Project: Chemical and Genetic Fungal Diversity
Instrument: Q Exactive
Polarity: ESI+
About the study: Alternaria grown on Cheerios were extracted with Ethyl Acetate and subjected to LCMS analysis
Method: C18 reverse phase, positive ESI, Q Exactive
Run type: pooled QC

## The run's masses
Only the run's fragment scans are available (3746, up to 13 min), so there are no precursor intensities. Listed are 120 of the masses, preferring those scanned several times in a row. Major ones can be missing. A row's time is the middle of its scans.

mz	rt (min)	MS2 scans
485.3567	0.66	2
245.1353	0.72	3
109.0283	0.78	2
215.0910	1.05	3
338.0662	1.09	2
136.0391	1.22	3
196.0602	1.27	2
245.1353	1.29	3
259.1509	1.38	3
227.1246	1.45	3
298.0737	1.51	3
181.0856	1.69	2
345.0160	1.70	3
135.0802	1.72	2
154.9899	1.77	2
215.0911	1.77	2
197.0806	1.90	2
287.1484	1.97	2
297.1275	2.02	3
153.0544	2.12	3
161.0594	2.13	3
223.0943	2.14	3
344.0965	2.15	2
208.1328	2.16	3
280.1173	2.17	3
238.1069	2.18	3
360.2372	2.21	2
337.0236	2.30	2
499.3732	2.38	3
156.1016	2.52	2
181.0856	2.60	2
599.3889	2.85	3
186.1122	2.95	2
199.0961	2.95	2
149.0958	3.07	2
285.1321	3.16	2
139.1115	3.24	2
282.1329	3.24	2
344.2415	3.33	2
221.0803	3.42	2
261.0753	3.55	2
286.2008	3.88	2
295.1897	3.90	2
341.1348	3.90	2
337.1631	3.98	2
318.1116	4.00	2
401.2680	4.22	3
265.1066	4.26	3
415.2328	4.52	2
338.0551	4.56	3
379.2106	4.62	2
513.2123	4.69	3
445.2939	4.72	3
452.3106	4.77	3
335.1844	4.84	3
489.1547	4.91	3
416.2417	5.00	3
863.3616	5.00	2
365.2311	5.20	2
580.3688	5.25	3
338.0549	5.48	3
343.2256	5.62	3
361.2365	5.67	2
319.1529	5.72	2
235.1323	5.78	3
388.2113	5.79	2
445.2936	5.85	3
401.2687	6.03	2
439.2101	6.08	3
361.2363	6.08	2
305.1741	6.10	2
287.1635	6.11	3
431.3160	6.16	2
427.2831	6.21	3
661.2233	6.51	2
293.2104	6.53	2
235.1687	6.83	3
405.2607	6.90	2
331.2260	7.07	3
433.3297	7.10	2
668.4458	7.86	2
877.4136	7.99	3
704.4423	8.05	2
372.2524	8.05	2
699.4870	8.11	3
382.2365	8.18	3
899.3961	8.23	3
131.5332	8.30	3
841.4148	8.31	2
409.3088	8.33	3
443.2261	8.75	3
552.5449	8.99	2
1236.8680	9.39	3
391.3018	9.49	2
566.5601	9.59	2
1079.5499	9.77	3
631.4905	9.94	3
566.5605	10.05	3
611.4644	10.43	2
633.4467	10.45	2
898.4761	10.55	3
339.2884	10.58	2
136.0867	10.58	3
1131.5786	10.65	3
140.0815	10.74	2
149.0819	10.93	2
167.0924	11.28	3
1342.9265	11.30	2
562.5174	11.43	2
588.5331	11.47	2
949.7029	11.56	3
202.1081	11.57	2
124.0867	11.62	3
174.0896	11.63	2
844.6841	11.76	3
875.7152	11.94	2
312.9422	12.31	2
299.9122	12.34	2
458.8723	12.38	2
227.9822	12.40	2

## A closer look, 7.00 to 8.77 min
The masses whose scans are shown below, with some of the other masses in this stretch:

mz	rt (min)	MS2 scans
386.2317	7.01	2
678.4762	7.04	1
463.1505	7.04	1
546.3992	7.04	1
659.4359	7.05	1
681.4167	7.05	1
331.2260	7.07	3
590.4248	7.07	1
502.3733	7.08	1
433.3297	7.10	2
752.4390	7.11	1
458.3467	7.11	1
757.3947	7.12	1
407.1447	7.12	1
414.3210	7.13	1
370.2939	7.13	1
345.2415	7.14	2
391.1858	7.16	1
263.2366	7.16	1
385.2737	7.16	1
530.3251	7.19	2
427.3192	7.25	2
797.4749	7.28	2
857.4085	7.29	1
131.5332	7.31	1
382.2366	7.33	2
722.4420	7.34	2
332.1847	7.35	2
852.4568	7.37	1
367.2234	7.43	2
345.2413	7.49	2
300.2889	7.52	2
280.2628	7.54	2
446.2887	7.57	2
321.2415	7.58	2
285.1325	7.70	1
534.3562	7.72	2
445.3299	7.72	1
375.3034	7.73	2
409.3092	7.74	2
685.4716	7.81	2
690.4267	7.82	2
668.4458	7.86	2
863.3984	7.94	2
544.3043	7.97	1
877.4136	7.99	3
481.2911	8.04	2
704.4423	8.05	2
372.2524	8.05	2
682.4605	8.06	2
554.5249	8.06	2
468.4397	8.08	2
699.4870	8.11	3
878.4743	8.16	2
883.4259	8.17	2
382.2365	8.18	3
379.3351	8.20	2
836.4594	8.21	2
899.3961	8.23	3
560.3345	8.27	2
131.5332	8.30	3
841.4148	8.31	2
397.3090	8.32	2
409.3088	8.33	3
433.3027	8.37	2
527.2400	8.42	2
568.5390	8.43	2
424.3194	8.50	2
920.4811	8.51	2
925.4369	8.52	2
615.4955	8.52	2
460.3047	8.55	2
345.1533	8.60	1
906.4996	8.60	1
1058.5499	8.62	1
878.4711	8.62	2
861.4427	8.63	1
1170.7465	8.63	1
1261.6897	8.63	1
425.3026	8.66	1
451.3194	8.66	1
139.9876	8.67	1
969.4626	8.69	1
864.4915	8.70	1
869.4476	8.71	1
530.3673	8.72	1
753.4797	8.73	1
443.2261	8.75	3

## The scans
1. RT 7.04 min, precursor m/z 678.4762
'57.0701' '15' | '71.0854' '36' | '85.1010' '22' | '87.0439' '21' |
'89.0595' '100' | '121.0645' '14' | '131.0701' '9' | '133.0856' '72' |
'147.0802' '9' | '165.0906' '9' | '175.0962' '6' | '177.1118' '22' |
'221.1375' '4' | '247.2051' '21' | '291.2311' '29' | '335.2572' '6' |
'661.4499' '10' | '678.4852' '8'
[M+NH4]+ of C35H64O11; a weak lead is CCCCCCCCCc1ccc(OCCOCCOCCOCCOCCOCCOCCOCCOCCOCCO)cc1 or something close to it.
Peaks: m/z 678.4852 C35H68NO11+ precursor; m/z 661.4499 C35H65O11+ (loss of NH3); m/z 335.2572 C21H35O3+; m/z 291.2311 C19H31O2+; m/z 247.2051 C17H27O+; m/z 221.1375 C10H21O5+; m/z 177.1118 C8H17O4+; m/z 175.0962 C8H15O4+; m/z 165.0906 C10H13O2+; m/z 147.0802 C10H11O+; m/z 133.0856 C6H13O3+; m/z 131.0701 C6H11O3+; m/z 121.0645 C8H9O+; m/z 89.0595 C4H9O2+; m/z 87.0439 C4H7O2+; m/z 85.1010 C6H13+; m/z 71.0854 C5H11+; m/z 57.0701 C4H9+
Structure candidates for C35H64O11 [M+NH4]+, most likely first: 18% CCCCCCCCCc1ccc(OCCOCCOCCOCCOCCOCCOCCOCCOCCOCCO)cc1; 14% CCCCCCC(C)(C)c1ccc(OCCOCCOCCOCCOCCOCCOCCOCCOCCOCCO)cc1; 6% CC(C)CC(C)CC(C)c1ccc(OCCOCCOCCOCCOCCOCCOCCOCCOCCOCCO)cc1; 62% none of these

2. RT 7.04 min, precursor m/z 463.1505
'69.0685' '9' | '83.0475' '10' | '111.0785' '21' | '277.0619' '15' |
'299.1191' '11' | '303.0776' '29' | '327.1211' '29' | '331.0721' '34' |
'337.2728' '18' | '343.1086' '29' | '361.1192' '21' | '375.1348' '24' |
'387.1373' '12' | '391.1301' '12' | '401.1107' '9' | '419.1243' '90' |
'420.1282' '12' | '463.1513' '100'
Tentative composition C24H28ClO7+.
Peaks: m/z 463.1513 C24H28ClO7+ precursor; m/z 419.1243 C22H24ClO6+ (loss of C2H4O); m/z 391.1301 C21H24ClO5+ (loss of C3H4O2); m/z 375.1348 C21H24ClO4+ (loss of C3H4O3); m/z 361.1192 C20H22ClO4+; m/z 343.1086 C20H20ClO3+; m/z 331.0721 C18H16ClO4+; m/z 303.0776 C17H16ClO3+; m/z 299.1191 C19H20ClO+; m/z 277.0619 C15H14ClO3+

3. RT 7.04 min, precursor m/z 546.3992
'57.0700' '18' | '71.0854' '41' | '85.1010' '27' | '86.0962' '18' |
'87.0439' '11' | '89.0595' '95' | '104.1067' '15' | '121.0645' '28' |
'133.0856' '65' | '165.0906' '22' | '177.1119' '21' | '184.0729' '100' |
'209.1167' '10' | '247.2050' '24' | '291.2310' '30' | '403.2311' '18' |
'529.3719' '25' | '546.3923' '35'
Neutral losses: NH3 to 529.3719. Small ions: 133.0856 C6H13O3+, 121.0645 C8H9O+, 104.1067 C5H14NO+, 89.0595 C4H9O2+, 87.0439 C4H7O2+, 86.0962 C5H12N+, 85.1010 C6H13+, 71.0854 C5H11+, 57.0700 C4H9+. Possible markers: 133.0856 (polyethylene glycol unit), 104.1067 (choline), 89.0595 (polyethylene glycol unit).

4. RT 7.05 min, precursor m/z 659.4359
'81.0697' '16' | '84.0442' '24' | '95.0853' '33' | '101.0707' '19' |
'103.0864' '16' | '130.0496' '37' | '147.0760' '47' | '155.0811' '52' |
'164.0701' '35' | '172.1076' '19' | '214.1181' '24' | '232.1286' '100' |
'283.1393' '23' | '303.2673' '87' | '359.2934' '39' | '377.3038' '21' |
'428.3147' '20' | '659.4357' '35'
[M+H]+ of C36H58N4O7; a weak lead is Fusaristatin A, C=C1NC(=O)C(C)C(CCC(C)C(=O)C=CC(C)=CCCC(C)CCCCCC)OC(=O)C(CCC(N)=O)NC(=O)C(C)CNC1=O or something close to it.
Peaks: m/z 659.4357 C36H59N4O7+ precursor; m/z 428.3147 C27H42NO3+; m/z 377.3038 C24H41O3+; m/z 359.2934 C24H39O2+; m/z 303.2673 C21H35O+; m/z 283.1393 C12H19N4O4+; m/z 232.1286 C9H18N3O4+; m/z 214.1181 C9H16N3O3+; m/z 172.1076 C7H14N3O2+; m/z 164.0701 C9H10NO2+; m/z 155.0811 C7H11N2O2+; m/z 147.0760 C5H11N2O3+; m/z 130.0496 C5H8NO3+; m/z 103.0864 C4H11N2O+; m/z 101.0707 C4H9N2O+; m/z 95.0853 C7H11+; m/z 84.0442 C4H6NO+; m/z 81.0697 C6H9+

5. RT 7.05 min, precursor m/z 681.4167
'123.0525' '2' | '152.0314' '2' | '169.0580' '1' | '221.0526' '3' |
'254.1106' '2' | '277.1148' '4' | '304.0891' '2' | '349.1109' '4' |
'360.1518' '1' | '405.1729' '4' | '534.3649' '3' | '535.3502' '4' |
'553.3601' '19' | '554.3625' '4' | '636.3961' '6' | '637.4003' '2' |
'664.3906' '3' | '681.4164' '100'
Elutes with scan 4, and together they fit one molecule, C36H58N4O7, as [M+H]+ there and [M+Na]+ here. [M+Na]+ of C36H58N4O7; a weak lead is Fusaristatin A, C=C1NC(=O)C(C)C(CCC(C)C(=O)C=CC(C)=CCCC(C)CCCCCC)OC(=O)C(CCC(N)=O)NC(=O)C(C)CNC1=O or something close to it.
Peaks: m/z 681.4164 C36H58N4NaO7+ precursor; m/z 664.3906 C36H55N3NaO7+ (loss of NH3); m/z 636.3961 C35H55N3NaO6+ (loss of CH3NO); m/z 534.3649 C31H49N3NaO3+; m/z 405.1729 C17H26N4NaO6+; m/z 360.1518 C16H23N3NaO5+; m/z 349.1109 C13H18N4NaO6+; m/z 304.0891 C12H15N3NaO5+; m/z 277.1148 C12H18N2NaO4+; m/z 254.1106 C9H17N3NaO4+; m/z 221.0526 C8H10N2NaO4+; m/z 169.0580 C5H10N2NaO3+; m/z 152.0314 C5H7NNaO3+; m/z 123.0525 C4H8N2NaO+

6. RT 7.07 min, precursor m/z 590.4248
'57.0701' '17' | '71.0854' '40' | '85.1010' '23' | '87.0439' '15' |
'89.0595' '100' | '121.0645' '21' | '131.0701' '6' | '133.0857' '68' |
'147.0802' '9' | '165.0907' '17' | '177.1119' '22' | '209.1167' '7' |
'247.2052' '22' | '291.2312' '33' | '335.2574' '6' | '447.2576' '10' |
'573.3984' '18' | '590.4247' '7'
[M+NH4]+ of C31H56O9; a weak lead is CCCCCCCCCc1ccc(OCCOCCOCCOCCOCCOCCOCCOCCO)cc1 or something close to it.
Peaks: m/z 590.4247 C31H60NO9+ precursor; m/z 573.3984 C31H57O9+ (loss of NH3); m/z 447.2576 C22H39O9+; m/z 291.2312 C19H31O2+; m/z 247.2052 C17H27O+; m/z 209.1167 C12H17O3+; m/z 165.0907 C10H13O2+; m/z 147.0802 C10H11O+; m/z 131.0701 C6H11O3+; m/z 121.0645 C8H9O+; m/z 87.0439 C4H7O2+; m/z 85.1010 C6H13+; m/z 71.0854 C5H11+; m/z 57.0701 C4H9+
Structure candidates for C31H56O9 [M+NH4]+, most likely first: 30% CCCCCCCCCc1ccc(OCCOCCOCCOCCOCCOCCOCCOCCO)cc1; 20% CCCCCCC(C)(C)c1ccc(OCCOCCOCCOCCOCCOCCOCCOCCO)cc1; 50% none of these

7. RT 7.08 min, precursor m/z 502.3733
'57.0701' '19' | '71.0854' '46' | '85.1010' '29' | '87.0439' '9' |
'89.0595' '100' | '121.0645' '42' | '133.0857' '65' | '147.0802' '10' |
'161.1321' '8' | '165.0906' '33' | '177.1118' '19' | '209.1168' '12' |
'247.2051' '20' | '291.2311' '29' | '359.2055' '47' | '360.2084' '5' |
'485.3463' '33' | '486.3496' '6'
Likely formula C27H48O7 ([M+NH4]+, ion C27H52NO7+).
Peaks: m/z 485.3463 C27H49O7+ (loss of NH3); m/z 359.2055 C18H31O7+; m/z 247.2051 C17H27O+; m/z 209.1168 C12H17O3+; m/z 165.0906 C10H13O2+; m/z 161.1321 C12H17+; m/z 147.0802 C10H11O+; m/z 121.0645 C8H9O+; m/z 87.0439 C4H7O2+; m/z 85.1010 C6H13+; m/z 71.0854 C5H11+; m/z 57.0701 C4H9+
Structure candidates for C27H48O7 [M+NH4]+, most likely first: 21% CCCCCCC(C)(C)c1ccc(OCCOCCOCCOCCOCCOCCO)cc1; 14% CCCCCCCCCc1ccc(OCCOCCOCCOCCOCCOCCO)cc1; 65% none of these

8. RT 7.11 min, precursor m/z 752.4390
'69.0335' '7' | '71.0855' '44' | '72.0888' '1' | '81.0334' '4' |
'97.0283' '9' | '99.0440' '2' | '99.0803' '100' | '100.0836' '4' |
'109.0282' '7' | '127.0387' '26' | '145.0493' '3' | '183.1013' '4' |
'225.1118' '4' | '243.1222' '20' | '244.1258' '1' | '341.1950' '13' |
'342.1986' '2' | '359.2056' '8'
Tentative composition C36H66NO15+.
Peaks: m/z 359.2056 C18H31O7+; m/z 341.1950 C18H29O6+; m/z 243.1222 C12H19O5+; m/z 183.1013 C10H15O3+; m/z 127.0387 C6H7O3+; m/z 109.0282 C6H5O2+; m/z 99.0803 C6H11O+; m/z 97.0283 C5H5O2+; m/z 81.0334 C5H5O+; m/z 71.0855 C5H11+; m/z 69.0335 C4H5O+

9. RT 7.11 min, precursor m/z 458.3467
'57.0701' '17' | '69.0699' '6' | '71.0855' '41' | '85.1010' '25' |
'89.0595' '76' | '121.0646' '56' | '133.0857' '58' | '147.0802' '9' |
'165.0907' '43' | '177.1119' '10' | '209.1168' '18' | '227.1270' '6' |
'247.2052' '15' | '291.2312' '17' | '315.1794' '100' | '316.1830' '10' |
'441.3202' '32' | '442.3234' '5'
Likely formula C25H44O6 ([M+NH4]+, ion C25H48NO6+).
Peaks: m/z 441.3202 C25H45O6+ (loss of NH3); m/z 315.1794 C16H27O6+; m/z 247.2052 C17H27O+; m/z 227.1270 C12H19O4+; m/z 209.1168 C12H17O3+; m/z 165.0907 C10H13O2+; m/z 147.0802 C10H11O+; m/z 121.0646 C8H9O+; m/z 85.1010 C6H13+; m/z 71.0855 C5H11+; m/z 69.0699 C5H9+; m/z 57.0701 C4H9+
Structure candidates for C25H44O6 [M+NH4]+, most likely first: 28% CCCCCCC(C)(C)c1ccc(OCCOCCOCCOCCOCCO)cc1; 14% CCCCCCCCCc1ccc(OCCOCCOCCOCCOCCO)cc1; 58% none of these

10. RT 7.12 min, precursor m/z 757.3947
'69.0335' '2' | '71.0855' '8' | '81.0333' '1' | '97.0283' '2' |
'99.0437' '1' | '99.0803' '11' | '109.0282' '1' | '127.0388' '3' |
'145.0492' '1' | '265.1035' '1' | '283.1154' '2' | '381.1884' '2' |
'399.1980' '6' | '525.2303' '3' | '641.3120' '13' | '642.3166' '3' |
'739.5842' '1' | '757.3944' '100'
Likely formula C36H62O15 ([M+Na]+, ion C36H62NaO15+).
Peaks: m/z 757.3944 C36H62NaO15+ precursor; m/z 641.3120 C30H50NaO13+; m/z 525.2303 C24H38NaO11+; m/z 399.1980 C18H32NaO8+; m/z 283.1154 C12H20NaO6+; m/z 265.1035 C12H18NaO5+; m/z 145.0492 C6H9O4+; m/z 127.0388 C6H7O3+; m/z 109.0282 C6H5O2+; m/z 99.0803 C6H11O+; m/z 99.0437 C5H7O2+; m/z 97.0283 C5H5O2+; m/z 81.0333 C5H5O+; m/z 71.0855 C5H11+; m/z 69.0335 C4H5O+

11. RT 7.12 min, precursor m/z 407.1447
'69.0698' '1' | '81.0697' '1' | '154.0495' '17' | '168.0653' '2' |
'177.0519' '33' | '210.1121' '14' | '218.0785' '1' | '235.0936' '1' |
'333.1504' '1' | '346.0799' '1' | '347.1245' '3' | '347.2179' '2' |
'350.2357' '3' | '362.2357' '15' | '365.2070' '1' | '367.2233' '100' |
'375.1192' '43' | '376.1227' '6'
Neutral losses: CH4O to 375.1192. Small ions: 154.0495 C7H8NO3+.

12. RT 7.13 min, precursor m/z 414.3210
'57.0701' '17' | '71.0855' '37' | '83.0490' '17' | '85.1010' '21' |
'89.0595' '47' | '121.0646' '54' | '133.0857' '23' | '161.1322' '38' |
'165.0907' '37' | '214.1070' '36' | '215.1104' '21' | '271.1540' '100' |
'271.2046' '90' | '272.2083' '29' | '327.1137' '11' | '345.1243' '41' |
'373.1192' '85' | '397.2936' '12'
Tentative composition C23H44NO5+.
Peaks: m/z 397.2936 C23H41O5+ (loss of NH3); m/z 271.1540 C14H23O5+; m/z 214.1070 C10H16NO4+; m/z 165.0907 C10H13O2+; m/z 161.1322 C12H17+; m/z 121.0646 C8H9O+; m/z 85.1010 C6H13+; m/z 83.0490 C5H7O+; m/z 71.0855 C5H11+; m/z 57.0701 C4H9+

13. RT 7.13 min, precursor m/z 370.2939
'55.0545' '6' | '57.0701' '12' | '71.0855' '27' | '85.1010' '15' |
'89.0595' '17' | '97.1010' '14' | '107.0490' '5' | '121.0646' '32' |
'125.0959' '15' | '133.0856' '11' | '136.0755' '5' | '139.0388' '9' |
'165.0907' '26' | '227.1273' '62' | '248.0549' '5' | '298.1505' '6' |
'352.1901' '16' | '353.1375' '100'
Likely formula C21H36O4 ([M+NH4]+, ion C21H40NO4+). This scan alone may not settle the call.
Peaks: m/z 227.1273 C12H19O4+; m/z 165.0907 C10H13O2+; m/z 139.0388 C7H7O3+; m/z 125.0959 C8H13O+; m/z 121.0646 C8H9O+; m/z 107.0490 C7H7O+; m/z 97.1010 C7H13+; m/z 85.1010 C6H13+; m/z 71.0855 C5H11+; m/z 57.0701 C4H9+; m/z 55.0545 C4H7+

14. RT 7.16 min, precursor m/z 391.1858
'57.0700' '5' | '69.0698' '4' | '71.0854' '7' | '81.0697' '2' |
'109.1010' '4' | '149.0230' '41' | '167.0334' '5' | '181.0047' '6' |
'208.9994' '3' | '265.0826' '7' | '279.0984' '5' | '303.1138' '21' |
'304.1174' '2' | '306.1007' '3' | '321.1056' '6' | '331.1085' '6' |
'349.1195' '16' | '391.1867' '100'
Small ions: 109.1010 C8H13+, 81.0697 C6H9+, 71.0854 C5H11+, 69.0698 C5H9+, 57.0700 C4H9+.

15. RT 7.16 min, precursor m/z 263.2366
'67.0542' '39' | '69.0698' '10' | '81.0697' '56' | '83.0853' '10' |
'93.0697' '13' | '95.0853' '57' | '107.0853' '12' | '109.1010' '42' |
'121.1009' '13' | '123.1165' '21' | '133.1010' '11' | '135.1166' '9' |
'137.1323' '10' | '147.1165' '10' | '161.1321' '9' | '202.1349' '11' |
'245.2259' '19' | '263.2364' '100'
Composition C18H31O+; not identified further.
Peaks: m/z 263.2364 C18H31O+ precursor; m/z 245.2259 C18H29+ (loss of H2O); m/z 161.1321 C12H17+; m/z 147.1165 C11H15+; m/z 137.1323 C10H17+; m/z 135.1166 C10H15+; m/z 133.1010 C10H13+; m/z 123.1165 C9H15+; m/z 121.1009 C9H13+; m/z 109.1010 C8H13+; m/z 107.0853 C8H11+; m/z 95.0853 C7H11+; m/z 93.0697 C7H9+; m/z 83.0853 C6H11+; m/z 81.0697 C6H9+; m/z 69.0698 C5H9+; m/z 67.0542 C5H7+

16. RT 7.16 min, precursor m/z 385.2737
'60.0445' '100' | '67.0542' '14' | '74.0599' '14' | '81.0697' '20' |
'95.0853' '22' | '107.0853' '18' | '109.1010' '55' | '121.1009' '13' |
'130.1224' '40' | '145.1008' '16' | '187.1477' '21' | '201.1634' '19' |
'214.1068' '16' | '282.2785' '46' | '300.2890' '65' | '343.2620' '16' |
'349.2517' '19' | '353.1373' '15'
Tentative composition C25H37O3+. Much of the strong signal is not assigned to this ion.

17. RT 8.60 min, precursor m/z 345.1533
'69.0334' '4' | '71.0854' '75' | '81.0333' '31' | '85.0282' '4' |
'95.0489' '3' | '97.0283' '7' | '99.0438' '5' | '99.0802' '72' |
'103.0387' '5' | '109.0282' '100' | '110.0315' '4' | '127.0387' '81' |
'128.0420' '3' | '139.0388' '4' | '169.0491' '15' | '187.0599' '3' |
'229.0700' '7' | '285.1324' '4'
Tentative composition C16H25O8+.
Peaks: m/z 285.1324 C14H21O6+ (loss of C2H4O2); m/z 229.0700 C10H13O6+; m/z 169.0491 C8H9O4+; m/z 139.0388 C7H7O3+; m/z 127.0387 C6H7O3+; m/z 109.0282 C6H5O2+; m/z 103.0387 C4H7O3+; m/z 99.0802 C6H11O+; m/z 99.0438 C5H7O2+; m/z 97.0283 C5H5O2+; m/z 85.0282 C4H5O2+; m/z 81.0333 C5H5O+; m/z 71.0854 C5H11+

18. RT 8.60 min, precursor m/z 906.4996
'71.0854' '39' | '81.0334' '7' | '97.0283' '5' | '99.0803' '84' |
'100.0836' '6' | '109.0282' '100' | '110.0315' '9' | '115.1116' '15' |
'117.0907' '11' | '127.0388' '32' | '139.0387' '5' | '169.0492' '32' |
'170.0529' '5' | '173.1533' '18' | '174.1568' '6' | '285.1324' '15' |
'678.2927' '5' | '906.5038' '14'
Tentative composition C44H76NO18+.
Peaks: m/z 906.5038 C44H76NO18+ precursor; m/z 678.2927 C30H48NO16+; m/z 285.1324 C14H21O6+; m/z 173.1533 C10H21O2+; m/z 169.0492 C8H9O4+; m/z 139.0387 C7H7O3+; m/z 127.0388 C6H7O3+; m/z 117.0907 C6H13O2+; m/z 115.1116 C7H15O+; m/z 109.0282 C6H5O2+; m/z 99.0803 C6H11O+; m/z 97.0283 C5H5O2+; m/z 81.0334 C5H5O+; m/z 71.0854 C5H11+

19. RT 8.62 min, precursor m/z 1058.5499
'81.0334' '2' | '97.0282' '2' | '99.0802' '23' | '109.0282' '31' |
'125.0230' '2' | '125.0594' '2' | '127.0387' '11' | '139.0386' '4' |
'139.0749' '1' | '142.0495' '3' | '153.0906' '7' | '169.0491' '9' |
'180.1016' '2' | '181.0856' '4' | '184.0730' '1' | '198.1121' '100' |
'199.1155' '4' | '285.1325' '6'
Small ions: 127.0387 C6H7O3+, 109.0282 C6H5O2+, 99.0802 C6H11O+.

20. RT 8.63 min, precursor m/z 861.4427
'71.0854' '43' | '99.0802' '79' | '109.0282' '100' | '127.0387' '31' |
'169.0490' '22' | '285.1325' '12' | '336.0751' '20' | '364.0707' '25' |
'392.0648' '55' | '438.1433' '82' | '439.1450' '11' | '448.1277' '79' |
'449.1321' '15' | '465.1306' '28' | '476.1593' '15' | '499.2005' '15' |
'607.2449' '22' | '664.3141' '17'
Tentative composition C42H69O18+. Another ion of the same compound would help confirm this.
Peaks: m/z 607.2449 C23H43O18+; m/z 499.2005 C20H35O14+; m/z 465.1306 C29H21O6+; m/z 448.1277 C29H20O5+•; m/z 285.1325 C14H21O6+; m/z 169.0490 C8H9O4+; m/z 127.0387 C6H7O3+; m/z 109.0282 C6H5O2+; m/z 99.0802 C6H11O+; m/z 71.0854 C5H11+

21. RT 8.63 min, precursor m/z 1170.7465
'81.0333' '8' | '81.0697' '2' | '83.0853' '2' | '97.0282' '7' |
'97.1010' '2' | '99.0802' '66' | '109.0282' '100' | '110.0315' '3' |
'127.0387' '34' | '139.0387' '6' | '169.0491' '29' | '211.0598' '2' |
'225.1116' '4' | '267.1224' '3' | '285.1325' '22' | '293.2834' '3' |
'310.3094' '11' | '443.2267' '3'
Tentative composition C62H108NO19+.
Peaks: m/z 310.3094 C20H40NO+; m/z 285.1325 C14H21O6+; m/z 169.0491 C8H9O4+; m/z 139.0387 C7H7O3+; m/z 127.0387 C6H7O3+; m/z 109.0282 C6H5O2+; m/z 99.0802 C6H11O+; m/z 97.0282 C5H5O2+; m/z 81.0333 C5H5O+

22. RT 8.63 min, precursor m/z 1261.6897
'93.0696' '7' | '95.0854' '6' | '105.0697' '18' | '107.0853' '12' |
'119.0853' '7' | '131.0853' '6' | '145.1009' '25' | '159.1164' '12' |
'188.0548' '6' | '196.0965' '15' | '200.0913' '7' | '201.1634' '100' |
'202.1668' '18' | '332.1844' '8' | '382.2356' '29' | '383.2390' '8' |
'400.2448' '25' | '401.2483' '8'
Small ions: 159.1164 C12H15+, 145.1009 C11H13+, 131.0853 C10H11+, 119.0853 C9H11+, 107.0853 C8H11+, 105.0697 C8H9+, 95.0854 C7H11+, 93.0696 C7H9+.

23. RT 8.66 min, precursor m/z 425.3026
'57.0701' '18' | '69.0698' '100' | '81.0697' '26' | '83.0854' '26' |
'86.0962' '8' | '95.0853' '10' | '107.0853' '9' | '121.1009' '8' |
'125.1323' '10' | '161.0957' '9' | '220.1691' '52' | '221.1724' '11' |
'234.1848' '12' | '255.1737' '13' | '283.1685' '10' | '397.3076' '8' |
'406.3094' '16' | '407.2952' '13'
Composition C28H41O3+; not identified further. This scan alone may not settle the call.
Peaks: m/z 407.2952 C28H39O2+ (loss of H2O); m/z 397.3076 C27H41O2+ (loss of CO); m/z 283.1685 C19H23O2+; m/z 255.1737 C18H23O+; m/z 161.0957 C11H13O+; m/z 125.1323 C9H17+; m/z 121.1009 C9H13+; m/z 107.0853 C8H11+; m/z 95.0853 C7H11+; m/z 83.0854 C6H11+; m/z 81.0697 C6H9+; m/z 69.0698 C5H9+; m/z 57.0701 C4H9+

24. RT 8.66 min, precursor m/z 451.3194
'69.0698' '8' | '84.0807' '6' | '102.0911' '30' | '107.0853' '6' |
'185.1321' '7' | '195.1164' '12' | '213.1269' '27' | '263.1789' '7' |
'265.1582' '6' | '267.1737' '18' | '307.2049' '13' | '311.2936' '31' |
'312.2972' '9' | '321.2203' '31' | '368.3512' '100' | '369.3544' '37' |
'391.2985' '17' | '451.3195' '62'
Tentative composition C30H43O3+.

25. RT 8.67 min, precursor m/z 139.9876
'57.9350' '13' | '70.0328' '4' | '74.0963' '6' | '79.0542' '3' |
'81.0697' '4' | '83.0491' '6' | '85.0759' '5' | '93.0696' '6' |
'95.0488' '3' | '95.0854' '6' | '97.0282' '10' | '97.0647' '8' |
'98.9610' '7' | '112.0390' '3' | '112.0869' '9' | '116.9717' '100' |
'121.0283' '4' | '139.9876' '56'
Not annotated.

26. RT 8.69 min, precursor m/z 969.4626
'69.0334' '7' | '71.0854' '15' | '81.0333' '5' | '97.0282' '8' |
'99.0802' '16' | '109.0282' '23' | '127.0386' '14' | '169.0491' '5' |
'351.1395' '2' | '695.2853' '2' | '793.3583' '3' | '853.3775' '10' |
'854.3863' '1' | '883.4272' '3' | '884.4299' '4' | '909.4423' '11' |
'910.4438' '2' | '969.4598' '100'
Tentative composition C46H74NaO20+.
Peaks: m/z 969.4598 C46H74NaO20+ precursor; m/z 909.4423 C44H70NaO18+ (loss of C2H4O2); m/z 853.3775 C40H62NaO18+; m/z 793.3583 C38H58NaO16+; m/z 695.2853 C32H48NaO15+; m/z 351.1395 C16H24NaO7+; m/z 169.0491 C8H9O4+; m/z 127.0386 C6H7O3+; m/z 109.0282 C6H5O2+; m/z 99.0802 C6H11O+; m/z 97.0282 C5H5O2+; m/z 81.0333 C5H5O+; m/z 71.0854 C5H11+; m/z 69.0334 C4H5O+

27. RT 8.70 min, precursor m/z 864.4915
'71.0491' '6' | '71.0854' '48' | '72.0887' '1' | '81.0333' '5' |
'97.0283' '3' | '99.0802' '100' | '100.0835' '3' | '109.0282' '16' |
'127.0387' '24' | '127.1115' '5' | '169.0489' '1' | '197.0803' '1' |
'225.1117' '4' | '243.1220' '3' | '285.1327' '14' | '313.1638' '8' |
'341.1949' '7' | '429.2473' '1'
Small ions: 127.1115 C8H15O+, 127.0387 C6H7O3+, 109.0282 C6H5O2+, 99.0802 C6H11O+, 71.0854 C5H11+, 71.0491 C4H7O+.

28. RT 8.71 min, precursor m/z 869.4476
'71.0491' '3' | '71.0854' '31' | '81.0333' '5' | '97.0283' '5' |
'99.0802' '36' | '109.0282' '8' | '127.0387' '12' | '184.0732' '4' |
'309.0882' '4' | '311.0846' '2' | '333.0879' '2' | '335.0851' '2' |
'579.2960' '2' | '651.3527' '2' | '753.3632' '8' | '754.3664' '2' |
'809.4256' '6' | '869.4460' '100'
Tentative composition C42H70NaO17+.
Peaks: m/z 869.4460 C42H70NaO17+ precursor; m/z 809.4256 C40H66NaO15+ (loss of C2H4O2); m/z 753.3632 C36H58NaO15+; m/z 651.3527 C29H56NaO14+; m/z 579.2960 C25H48NaO13+; m/z 127.0387 C6H7O3+; m/z 109.0282 C6H5O2+; m/z 99.0802 C6H11O+; m/z 97.0283 C5H5O2+; m/z 81.0333 C5H5O+; m/z 71.0854 C5H11+; m/z 71.0491 C4H7O+

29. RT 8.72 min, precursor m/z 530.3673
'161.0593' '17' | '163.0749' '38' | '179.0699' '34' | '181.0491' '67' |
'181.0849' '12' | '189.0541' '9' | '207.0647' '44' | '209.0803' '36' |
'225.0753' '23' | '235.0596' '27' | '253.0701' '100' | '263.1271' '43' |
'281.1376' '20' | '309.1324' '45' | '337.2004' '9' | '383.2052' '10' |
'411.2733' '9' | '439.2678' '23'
Likely formula C28H48O8 ([M+NH4]+, ion C28H52NO8+).
Peaks: m/z 411.2733 C23H39O6+; m/z 281.1376 C15H21O5+; m/z 263.1271 C15H19O4+; m/z 253.0701 C12H13O6+; m/z 235.0596 C12H11O5+; m/z 225.0753 C11H13O5+; m/z 209.0803 C11H13O4+; m/z 207.0647 C11H11O4+; m/z 189.0541 C11H9O3+; m/z 181.0849 C10H13O3+; m/z 181.0491 C9H9O4+; m/z 179.0699 C10H11O3+; m/z 163.0749 C10H11O2+; m/z 161.0593 C10H9O2+

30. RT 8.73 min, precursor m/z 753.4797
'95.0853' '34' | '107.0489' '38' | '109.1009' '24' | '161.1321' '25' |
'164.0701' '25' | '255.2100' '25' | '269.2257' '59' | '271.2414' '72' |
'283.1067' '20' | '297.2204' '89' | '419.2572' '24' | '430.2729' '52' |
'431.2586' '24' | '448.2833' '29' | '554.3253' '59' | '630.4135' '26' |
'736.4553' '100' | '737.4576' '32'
Neutral losses: NH3 to 736.4553. Small ions: 161.1321 C12H17+, 109.1009 C8H13+, 107.0489 C7H7O+, 95.0853 C7H11+. Ranked ion formulas (unconfirmed): C47H65N2O6+, score 0.24.

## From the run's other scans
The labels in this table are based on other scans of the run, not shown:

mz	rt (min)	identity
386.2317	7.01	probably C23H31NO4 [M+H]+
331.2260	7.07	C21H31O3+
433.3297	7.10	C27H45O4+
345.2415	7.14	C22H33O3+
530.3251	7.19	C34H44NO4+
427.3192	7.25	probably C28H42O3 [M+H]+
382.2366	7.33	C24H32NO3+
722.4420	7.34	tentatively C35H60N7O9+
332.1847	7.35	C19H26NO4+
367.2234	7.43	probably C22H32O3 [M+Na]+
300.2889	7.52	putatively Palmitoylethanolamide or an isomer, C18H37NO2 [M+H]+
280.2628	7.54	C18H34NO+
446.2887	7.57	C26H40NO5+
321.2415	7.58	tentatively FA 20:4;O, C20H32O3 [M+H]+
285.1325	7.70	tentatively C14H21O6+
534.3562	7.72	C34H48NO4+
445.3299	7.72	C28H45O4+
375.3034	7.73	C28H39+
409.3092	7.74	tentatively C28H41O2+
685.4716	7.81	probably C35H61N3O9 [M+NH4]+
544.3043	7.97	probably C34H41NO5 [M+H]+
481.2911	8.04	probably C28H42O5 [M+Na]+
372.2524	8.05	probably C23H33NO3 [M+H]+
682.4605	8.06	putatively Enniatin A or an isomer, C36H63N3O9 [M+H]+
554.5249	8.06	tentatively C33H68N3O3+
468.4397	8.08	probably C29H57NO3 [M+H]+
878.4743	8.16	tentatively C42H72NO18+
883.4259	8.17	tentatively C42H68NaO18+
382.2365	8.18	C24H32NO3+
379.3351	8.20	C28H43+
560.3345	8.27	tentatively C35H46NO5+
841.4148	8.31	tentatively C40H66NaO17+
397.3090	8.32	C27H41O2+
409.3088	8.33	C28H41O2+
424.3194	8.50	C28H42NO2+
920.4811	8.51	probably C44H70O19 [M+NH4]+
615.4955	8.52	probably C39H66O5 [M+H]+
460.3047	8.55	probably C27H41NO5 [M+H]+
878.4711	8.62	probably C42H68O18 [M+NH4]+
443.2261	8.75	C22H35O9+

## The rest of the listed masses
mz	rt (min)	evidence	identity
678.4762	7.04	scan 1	tentatively CCCCCCCCCc1ccc(OCCOCCOCCOCCOCCOCCOCCOCCOCCOCCO)cc1 or an isomer, C35H64O11 [M+NH4]+, usually a lab contaminant
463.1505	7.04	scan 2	tentatively C24H28ClO7+
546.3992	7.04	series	likely an ethoxylated polymer, in a series 44.026 Da apart in neutral mass
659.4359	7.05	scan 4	tentatively Fusaristatin A or an isomer, C36H58N4O7 [M+H]+
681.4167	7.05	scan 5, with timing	probably [M+Na]+ of the molecule that gives 659.4359 (tentatively Fusaristatin A or an isomer)
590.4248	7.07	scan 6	tentatively CCCCCCCCCc1ccc(OCCOCCOCCOCCOCCOCCOCCOCCO)cc1 or an isomer, C31H56O9 [M+NH4]+, usually a lab contaminant
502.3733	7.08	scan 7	probably C27H48O7 [M+NH4]+, in a PEG-type series, so probably a contaminant
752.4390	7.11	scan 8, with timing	probably [M+NH4]+ of the molecule that gives 757.3947 (C36H62O15)
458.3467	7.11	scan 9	probably C25H44O6 [M+NH4]+, in a PEG-type series, so probably a contaminant
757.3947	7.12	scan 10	probably C36H62O15 [M+Na]+
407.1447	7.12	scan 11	unlabelled
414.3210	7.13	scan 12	tentatively C23H44NO5+, in a PEG-type series, so probably a contaminant
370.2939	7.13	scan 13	probably C21H36O4 [M+NH4]+
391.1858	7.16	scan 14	unlabelled
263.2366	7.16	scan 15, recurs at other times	C18H31O+ (perhaps background, or a peak's tail)
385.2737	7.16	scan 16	tentatively C25H37O3+ (the spectrum may be mixed)
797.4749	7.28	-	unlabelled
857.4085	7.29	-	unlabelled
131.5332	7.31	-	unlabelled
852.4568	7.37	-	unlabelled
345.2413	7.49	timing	probably [M+H]+ of the molecule that gives 367.2234 (C22H32O3)
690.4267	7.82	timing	probably [M+Na]+ of the molecule that gives 685.4716 (C35H61N3O9)
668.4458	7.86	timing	probably [M+H]+ of the molecule that gives 685.4716 (C35H61N3O9)
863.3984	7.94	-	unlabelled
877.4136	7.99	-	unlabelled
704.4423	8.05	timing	probably [M+Na]+ of the molecule that gives 682.4605 (putatively Enniatin A or an isomer)
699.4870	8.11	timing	probably [M+NH4]+ of the molecule that gives 682.4605 (putatively Enniatin A or an isomer)
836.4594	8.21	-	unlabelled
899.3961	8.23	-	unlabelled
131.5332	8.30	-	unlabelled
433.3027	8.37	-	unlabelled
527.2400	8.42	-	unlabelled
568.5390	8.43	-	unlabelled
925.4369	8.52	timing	probably [M+Na]+ of the molecule that gives 920.4811 (C44H70O19)
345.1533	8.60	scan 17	tentatively C16H25O8+
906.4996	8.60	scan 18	tentatively C44H76NO18+
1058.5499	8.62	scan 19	unlabelled
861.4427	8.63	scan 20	tentatively C42H69O18+
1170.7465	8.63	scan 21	tentatively C62H108NO19+
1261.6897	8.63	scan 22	unlabelled
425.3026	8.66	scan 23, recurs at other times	probably C28H41O3+ (perhaps background, or a peak's tail)
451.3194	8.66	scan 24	tentatively C30H43O3+
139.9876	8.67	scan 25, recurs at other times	unlabelled (perhaps background, or a peak's tail)
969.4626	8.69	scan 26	tentatively C46H74NaO20+
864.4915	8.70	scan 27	unlabelled
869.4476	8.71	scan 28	tentatively C42H70NaO17+
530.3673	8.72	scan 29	probably C28H48O8 [M+NH4]+
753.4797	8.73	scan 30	unlabelled

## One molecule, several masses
- At 7.05 min, 2 masses probably come from one molecule, tentatively Fusaristatin A or an isomer (C36H58N4O7): 659.4359 [M+H]+ and 681.4167 [M+Na]+.
- At 7.12 min, 2 masses probably come from one molecule, C36H62O15: 757.3947 [M+Na]+ and 752.4390 [M+NH4]+.
- At 7.43 min, 2 masses probably come from one molecule, C22H32O3: 367.2234 [M+Na]+ and 345.2413 [M+H]+.
- At 7.81 min, 3 masses probably come from one molecule, C35H61N3O9: 685.4716 [M+NH4]+, 668.4458 [M+H]+ and 690.4267 [M+Na]+.
- At 8.06 min, 3 masses probably come from one molecule, putatively Enniatin A or an isomer (C36H63N3O9): 682.4605 [M+H]+, 704.4423 [M+Na]+ and 699.4870 [M+NH4]+.
- At 8.51 min, 2 masses probably come from one molecule, C44H70O19: 920.4811 [M+NH4]+ and 925.4369 [M+Na]+.